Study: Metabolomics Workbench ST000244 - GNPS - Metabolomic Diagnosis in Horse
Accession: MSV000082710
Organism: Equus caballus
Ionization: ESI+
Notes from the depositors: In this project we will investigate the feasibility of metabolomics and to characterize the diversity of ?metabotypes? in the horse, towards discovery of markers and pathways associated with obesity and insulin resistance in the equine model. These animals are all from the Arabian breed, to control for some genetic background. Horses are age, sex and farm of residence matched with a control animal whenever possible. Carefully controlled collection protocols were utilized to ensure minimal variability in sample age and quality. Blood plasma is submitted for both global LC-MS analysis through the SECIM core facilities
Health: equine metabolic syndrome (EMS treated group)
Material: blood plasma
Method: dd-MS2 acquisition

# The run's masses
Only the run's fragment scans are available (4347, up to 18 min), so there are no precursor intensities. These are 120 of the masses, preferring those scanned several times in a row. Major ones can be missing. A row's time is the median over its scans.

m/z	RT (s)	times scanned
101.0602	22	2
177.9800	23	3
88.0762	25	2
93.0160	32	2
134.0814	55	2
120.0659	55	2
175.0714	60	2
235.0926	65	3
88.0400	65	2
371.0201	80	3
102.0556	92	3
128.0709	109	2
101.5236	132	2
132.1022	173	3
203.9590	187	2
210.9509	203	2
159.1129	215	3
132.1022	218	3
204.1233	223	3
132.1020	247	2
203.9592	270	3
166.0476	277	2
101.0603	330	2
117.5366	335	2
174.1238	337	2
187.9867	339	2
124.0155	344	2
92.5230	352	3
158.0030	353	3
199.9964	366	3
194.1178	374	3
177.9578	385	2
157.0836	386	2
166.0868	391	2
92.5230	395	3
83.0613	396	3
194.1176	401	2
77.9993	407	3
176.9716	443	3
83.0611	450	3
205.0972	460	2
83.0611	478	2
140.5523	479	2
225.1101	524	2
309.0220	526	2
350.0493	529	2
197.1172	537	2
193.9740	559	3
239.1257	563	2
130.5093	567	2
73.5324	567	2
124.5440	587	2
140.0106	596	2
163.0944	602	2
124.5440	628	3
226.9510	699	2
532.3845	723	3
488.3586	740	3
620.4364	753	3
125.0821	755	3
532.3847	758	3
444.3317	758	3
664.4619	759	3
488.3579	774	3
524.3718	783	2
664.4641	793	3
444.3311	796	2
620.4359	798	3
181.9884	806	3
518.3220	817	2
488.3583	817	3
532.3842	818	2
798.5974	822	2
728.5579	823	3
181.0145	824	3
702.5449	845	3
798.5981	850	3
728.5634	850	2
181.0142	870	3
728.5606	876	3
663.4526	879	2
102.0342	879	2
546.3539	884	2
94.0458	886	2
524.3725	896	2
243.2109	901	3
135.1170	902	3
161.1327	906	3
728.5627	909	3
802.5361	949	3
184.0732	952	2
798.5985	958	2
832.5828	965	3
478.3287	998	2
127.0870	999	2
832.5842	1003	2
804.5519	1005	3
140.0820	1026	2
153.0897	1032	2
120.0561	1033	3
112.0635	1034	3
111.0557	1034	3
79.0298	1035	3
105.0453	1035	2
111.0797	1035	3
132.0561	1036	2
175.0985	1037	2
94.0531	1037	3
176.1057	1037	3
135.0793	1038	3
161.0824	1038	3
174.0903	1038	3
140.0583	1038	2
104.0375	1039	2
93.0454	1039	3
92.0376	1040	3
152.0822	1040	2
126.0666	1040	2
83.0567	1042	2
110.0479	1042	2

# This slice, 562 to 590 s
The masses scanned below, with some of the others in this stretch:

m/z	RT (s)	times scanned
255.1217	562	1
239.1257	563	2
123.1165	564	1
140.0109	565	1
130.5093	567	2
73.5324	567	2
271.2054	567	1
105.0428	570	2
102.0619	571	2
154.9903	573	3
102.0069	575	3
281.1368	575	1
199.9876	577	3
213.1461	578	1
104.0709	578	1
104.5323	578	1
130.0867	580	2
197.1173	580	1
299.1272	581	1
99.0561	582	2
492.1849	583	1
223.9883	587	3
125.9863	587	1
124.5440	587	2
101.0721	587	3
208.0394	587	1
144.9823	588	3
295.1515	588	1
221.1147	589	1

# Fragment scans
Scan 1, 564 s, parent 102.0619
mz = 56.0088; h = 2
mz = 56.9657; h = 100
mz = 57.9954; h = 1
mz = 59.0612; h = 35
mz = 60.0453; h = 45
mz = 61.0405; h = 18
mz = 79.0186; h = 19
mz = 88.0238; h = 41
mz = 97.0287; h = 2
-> No formula scored well. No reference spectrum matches.

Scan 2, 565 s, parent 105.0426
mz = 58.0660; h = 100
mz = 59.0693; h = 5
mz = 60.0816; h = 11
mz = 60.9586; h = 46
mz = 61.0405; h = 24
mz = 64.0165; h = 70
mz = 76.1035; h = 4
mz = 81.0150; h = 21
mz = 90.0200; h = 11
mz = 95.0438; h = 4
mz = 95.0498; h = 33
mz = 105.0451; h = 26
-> No formula scored well. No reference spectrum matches.

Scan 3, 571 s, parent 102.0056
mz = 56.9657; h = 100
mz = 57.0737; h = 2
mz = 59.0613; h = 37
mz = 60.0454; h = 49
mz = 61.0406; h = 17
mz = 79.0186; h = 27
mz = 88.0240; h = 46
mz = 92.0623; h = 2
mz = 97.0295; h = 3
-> No formula scored well. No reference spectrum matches.

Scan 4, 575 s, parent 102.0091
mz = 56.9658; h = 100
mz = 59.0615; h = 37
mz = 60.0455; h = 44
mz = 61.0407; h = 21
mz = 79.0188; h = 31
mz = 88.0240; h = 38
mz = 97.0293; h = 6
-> Fragments with one fitting formula: 79.0188 C5H3O+. No formula scored well. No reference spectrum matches.

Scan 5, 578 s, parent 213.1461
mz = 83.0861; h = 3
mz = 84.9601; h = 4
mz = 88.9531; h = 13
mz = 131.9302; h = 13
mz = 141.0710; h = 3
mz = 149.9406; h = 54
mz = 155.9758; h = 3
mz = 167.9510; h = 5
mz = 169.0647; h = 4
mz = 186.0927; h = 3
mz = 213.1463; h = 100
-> No formula scored well. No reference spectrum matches.

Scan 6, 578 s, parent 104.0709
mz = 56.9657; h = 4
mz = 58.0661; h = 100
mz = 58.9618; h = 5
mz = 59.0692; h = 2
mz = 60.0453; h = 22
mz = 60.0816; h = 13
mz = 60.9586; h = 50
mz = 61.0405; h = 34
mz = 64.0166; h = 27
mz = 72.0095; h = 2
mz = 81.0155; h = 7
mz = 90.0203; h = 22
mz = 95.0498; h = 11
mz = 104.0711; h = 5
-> Likely formula C4H9NO2 ([M+H]+, ion C4H10NO2+).

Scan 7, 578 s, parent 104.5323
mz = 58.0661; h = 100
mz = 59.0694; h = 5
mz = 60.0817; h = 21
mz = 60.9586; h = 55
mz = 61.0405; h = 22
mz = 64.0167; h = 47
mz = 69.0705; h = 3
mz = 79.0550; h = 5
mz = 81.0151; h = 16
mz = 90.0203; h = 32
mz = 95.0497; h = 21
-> No formula scored well. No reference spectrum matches.

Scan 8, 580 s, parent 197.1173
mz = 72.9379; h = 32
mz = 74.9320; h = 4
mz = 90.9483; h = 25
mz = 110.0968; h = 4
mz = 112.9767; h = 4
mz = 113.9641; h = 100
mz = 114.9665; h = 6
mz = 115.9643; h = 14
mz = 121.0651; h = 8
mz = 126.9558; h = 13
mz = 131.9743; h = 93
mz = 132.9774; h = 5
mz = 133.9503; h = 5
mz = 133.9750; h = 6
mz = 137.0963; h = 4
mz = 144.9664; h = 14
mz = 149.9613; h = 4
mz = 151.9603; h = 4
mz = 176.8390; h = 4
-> Best ion formula, uncertain: C11H17O3+. Some main peaks are unassigned, so the spectrum may be mixed.

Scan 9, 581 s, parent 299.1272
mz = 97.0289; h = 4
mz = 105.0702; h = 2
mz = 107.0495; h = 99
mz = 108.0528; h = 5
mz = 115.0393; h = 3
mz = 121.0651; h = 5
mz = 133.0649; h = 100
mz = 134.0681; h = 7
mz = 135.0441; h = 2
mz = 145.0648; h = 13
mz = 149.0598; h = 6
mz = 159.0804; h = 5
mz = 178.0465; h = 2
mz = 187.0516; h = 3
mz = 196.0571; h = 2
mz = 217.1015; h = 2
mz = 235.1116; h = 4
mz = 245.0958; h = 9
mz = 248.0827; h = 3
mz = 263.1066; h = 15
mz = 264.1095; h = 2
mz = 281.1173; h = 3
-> [M+H]+ of Enterolactone (C18H18O4); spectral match. O=C1OCC(Cc2cccc(O)c2)C1Cc1cccc(O)c1.
Peak assignments:
m/z 281.1173 C18H17O3+ (loss of H2O)
m/z 263.1066 C18H15O2+ (loss of 2 H2O)
m/z 245.0958 C18H13O+ (loss of 3 H2O)
m/z 235.1116 C17H15O+ (loss of CH2O2 + H2O)
m/z 217.1015 C17H13+
m/z 159.0804 C11H11O+
m/z 149.0598 C9H9O2+
m/z 145.0648 C10H9O+
m/z 135.0441 C8H7O2+
m/z 133.0649 C9H9O+
m/z 121.0651 C8H9O+
m/z 107.0495 C7H7O+
m/z 105.0702 C8H9+

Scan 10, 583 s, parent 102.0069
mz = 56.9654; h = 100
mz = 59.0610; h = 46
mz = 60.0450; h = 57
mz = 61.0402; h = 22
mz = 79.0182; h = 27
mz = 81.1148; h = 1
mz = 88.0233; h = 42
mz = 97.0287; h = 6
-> Fragments with one fitting formula: 79.0182 C5H3O+. No formula scored well. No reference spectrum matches.

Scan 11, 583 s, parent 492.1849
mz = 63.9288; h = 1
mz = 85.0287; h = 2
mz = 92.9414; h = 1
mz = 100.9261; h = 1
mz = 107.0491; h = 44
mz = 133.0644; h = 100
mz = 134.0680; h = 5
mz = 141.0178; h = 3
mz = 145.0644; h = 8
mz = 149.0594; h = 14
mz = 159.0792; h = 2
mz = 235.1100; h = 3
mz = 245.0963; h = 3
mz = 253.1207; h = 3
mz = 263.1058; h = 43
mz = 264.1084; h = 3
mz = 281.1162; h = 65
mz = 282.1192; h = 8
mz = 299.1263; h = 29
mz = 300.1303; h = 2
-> [M+NH4]+ of C24H26O10; a weak lead is Enterolactone 3''-glucuronide, O=C1OCC(Cc2cccc(OC3OC(C(=O)O)C(O)C(O)C3O)c2)C1Cc1cccc(O)c1 or something close to it. Class: Lignan glycosides.
Peak assignments:
m/z 281.1162 C18H17O3+
m/z 263.1058 C18H15O2+
m/z 149.0594 C9H9O2+
m/z 145.0644 C10H9O+
m/z 133.0644 C9H9O+
m/z 107.0491 C7H7O+
Ranked candidates for C24H26O10 [M+NH4]+:
Enterolactone 3''-glucuronide, O=C1OCC(Cc2cccc(OC3OC(C(=O)O)C(O)C(O)C3O)c2)C1Cc1cccc(O)c1: 0.26
Enterolactone 3'-glucuronide, O=C1OCC(Cc2cccc(O)c2)C1Cc1cccc(OC2OC(C(=O)O)C(O)C(O)C2O)c1: 0.24
other: 0.50

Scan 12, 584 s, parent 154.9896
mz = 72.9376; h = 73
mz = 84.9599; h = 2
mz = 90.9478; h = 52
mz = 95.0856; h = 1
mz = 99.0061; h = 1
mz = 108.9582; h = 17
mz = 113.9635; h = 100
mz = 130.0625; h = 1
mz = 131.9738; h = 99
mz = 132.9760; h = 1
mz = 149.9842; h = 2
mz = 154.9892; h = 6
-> Reads as inorganic or metal-containing ion.

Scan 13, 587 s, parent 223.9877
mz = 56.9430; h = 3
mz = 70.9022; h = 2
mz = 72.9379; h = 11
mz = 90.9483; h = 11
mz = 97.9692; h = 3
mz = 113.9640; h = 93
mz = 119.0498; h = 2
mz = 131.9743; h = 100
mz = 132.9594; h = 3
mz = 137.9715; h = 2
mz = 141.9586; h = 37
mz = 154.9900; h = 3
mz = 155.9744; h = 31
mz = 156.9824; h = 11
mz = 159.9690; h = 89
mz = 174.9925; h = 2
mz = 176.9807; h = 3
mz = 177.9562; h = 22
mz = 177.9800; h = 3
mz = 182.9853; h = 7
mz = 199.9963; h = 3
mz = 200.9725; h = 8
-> Reads as inorganic or metal-containing ion.

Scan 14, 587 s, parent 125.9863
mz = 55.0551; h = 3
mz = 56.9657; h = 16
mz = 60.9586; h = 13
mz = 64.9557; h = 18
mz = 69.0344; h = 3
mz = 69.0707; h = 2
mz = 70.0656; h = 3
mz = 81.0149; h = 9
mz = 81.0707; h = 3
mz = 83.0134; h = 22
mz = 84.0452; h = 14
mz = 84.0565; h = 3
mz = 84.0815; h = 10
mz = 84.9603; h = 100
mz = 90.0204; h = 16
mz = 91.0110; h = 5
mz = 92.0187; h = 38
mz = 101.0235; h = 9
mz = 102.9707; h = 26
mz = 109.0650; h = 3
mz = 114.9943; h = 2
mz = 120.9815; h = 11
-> Reads as inorganic or metal-containing ion.

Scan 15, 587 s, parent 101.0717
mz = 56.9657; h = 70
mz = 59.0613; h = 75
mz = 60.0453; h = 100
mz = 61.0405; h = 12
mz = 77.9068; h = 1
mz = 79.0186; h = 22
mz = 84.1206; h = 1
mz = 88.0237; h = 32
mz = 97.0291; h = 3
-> Best ion formula, uncertain: C4H9N2O+. This scan alone may not settle the call.
Peak assignments:
m/z 60.0453 C2H6NO+ (loss of C2H3N)
m/z 59.0613 C2H7N2+ (loss of C2H2O)

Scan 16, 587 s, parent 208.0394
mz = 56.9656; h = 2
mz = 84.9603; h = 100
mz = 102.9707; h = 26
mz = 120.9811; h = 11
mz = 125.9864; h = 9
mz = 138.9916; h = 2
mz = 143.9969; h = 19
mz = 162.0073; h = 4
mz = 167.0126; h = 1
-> Likely calcium adduct ion: CaC7H10N3O2+.

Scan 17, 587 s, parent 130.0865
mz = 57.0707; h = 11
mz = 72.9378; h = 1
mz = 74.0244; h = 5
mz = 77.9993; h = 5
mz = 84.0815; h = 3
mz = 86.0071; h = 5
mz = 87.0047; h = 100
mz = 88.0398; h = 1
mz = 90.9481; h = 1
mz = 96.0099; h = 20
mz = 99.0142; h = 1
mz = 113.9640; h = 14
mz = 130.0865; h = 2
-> Best ion formula, uncertain: C6H12NO2+. Some main peaks are unassigned, so the spectrum may be mixed.

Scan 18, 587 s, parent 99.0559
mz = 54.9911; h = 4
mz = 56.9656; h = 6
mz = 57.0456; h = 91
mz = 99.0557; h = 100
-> Likely formula C4H6N2O ([M+H]+, ion C4H7N2O+).
Peak assignments:
m/z 99.0557 C4H7N2O+ precursor
m/z 57.0456 C2H5N2+ (loss of C2H2O)
Ranked candidates for C4H6N2O [M+H]+:
3,5-dimethyl-1,2,4-oxadiazole, Cc1noc(C)n1: 0.12
other: 0.88

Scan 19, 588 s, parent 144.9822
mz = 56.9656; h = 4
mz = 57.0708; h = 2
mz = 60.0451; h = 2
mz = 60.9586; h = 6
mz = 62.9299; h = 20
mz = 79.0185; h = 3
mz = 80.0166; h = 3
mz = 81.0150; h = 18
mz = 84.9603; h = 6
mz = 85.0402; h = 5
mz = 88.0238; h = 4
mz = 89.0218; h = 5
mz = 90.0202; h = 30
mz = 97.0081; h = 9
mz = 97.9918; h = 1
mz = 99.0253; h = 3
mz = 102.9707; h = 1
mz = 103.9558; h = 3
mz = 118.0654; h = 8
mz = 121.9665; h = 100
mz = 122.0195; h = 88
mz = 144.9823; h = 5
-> Reads as inorganic or metal-containing ion.

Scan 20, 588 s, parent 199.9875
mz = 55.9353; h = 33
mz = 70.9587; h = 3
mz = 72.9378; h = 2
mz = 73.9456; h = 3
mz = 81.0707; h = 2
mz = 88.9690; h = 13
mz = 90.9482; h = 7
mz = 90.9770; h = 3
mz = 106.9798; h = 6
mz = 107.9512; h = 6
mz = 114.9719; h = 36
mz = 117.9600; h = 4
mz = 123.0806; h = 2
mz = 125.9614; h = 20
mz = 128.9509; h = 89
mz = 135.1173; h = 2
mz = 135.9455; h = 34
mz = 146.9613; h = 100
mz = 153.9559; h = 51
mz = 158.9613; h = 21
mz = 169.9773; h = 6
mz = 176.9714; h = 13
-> Reads as inorganic or metal-containing ion.

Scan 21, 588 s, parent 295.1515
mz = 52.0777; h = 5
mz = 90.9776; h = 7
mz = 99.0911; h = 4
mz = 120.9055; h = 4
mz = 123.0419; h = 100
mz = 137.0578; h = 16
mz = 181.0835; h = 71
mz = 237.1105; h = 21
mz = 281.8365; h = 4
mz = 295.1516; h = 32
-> Best ion formula, uncertain: C14H24NaO5+.
Peak assignments:
m/z 295.1516 C14H24NaO5+ precursor
m/z 237.1105 C11H18NaO4+ (loss of C3H6O)
m/z 181.0835 C8H14NaO3+
m/z 137.0578 C6H10NaO2+
m/z 123.0419 C5H8NaO2+

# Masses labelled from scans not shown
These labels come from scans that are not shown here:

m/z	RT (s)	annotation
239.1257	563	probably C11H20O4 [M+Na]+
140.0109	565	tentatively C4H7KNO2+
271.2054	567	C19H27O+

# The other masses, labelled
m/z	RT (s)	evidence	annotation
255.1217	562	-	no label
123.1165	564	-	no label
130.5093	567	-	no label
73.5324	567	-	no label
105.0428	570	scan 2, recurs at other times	no label (perhaps background, or a peak's tail)
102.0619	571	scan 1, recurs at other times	no label (perhaps background, or a peak's tail)
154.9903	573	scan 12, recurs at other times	probably an inorganic or metal-containing ion (perhaps background, or a peak's tail)
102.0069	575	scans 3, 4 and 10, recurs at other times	no label (perhaps background, or a peak's tail)
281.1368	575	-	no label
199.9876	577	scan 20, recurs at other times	probably an inorganic or metal-containing ion (perhaps background, or a peak's tail)
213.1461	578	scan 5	no label
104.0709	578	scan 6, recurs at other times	probably C4H9NO2 [M+H]+ (perhaps background, or a peak's tail)
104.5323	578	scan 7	no label
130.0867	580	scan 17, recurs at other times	tentatively C6H12NO2+ (the spectrum may be mixed) (perhaps background, or a peak's tail)
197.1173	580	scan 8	tentatively C11H17O3+ (the spectrum may be mixed)
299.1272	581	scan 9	putatively Enterolactone, C18H18O4 [M+H]+
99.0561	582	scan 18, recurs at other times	probably C4H6N2O [M+H]+ (perhaps background, or a peak's tail)
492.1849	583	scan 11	tentatively Enterolactone 3''-glucuronide or an isomer, C24H26O10 [M+NH4]+
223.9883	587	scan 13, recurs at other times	probably an inorganic or metal-containing ion (perhaps background, or a peak's tail)
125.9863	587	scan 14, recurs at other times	probably an inorganic or metal-containing ion (perhaps background, or a peak's tail)
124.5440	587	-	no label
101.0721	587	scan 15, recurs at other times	tentatively C4H9N2O+ (perhaps background, or a peak's tail)
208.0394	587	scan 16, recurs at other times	probably a calcium adduct ion (perhaps background, or a peak's tail)
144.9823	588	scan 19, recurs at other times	probably an inorganic or metal-containing ion (perhaps background, or a peak's tail)
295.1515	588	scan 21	tentatively C14H24NaO5+
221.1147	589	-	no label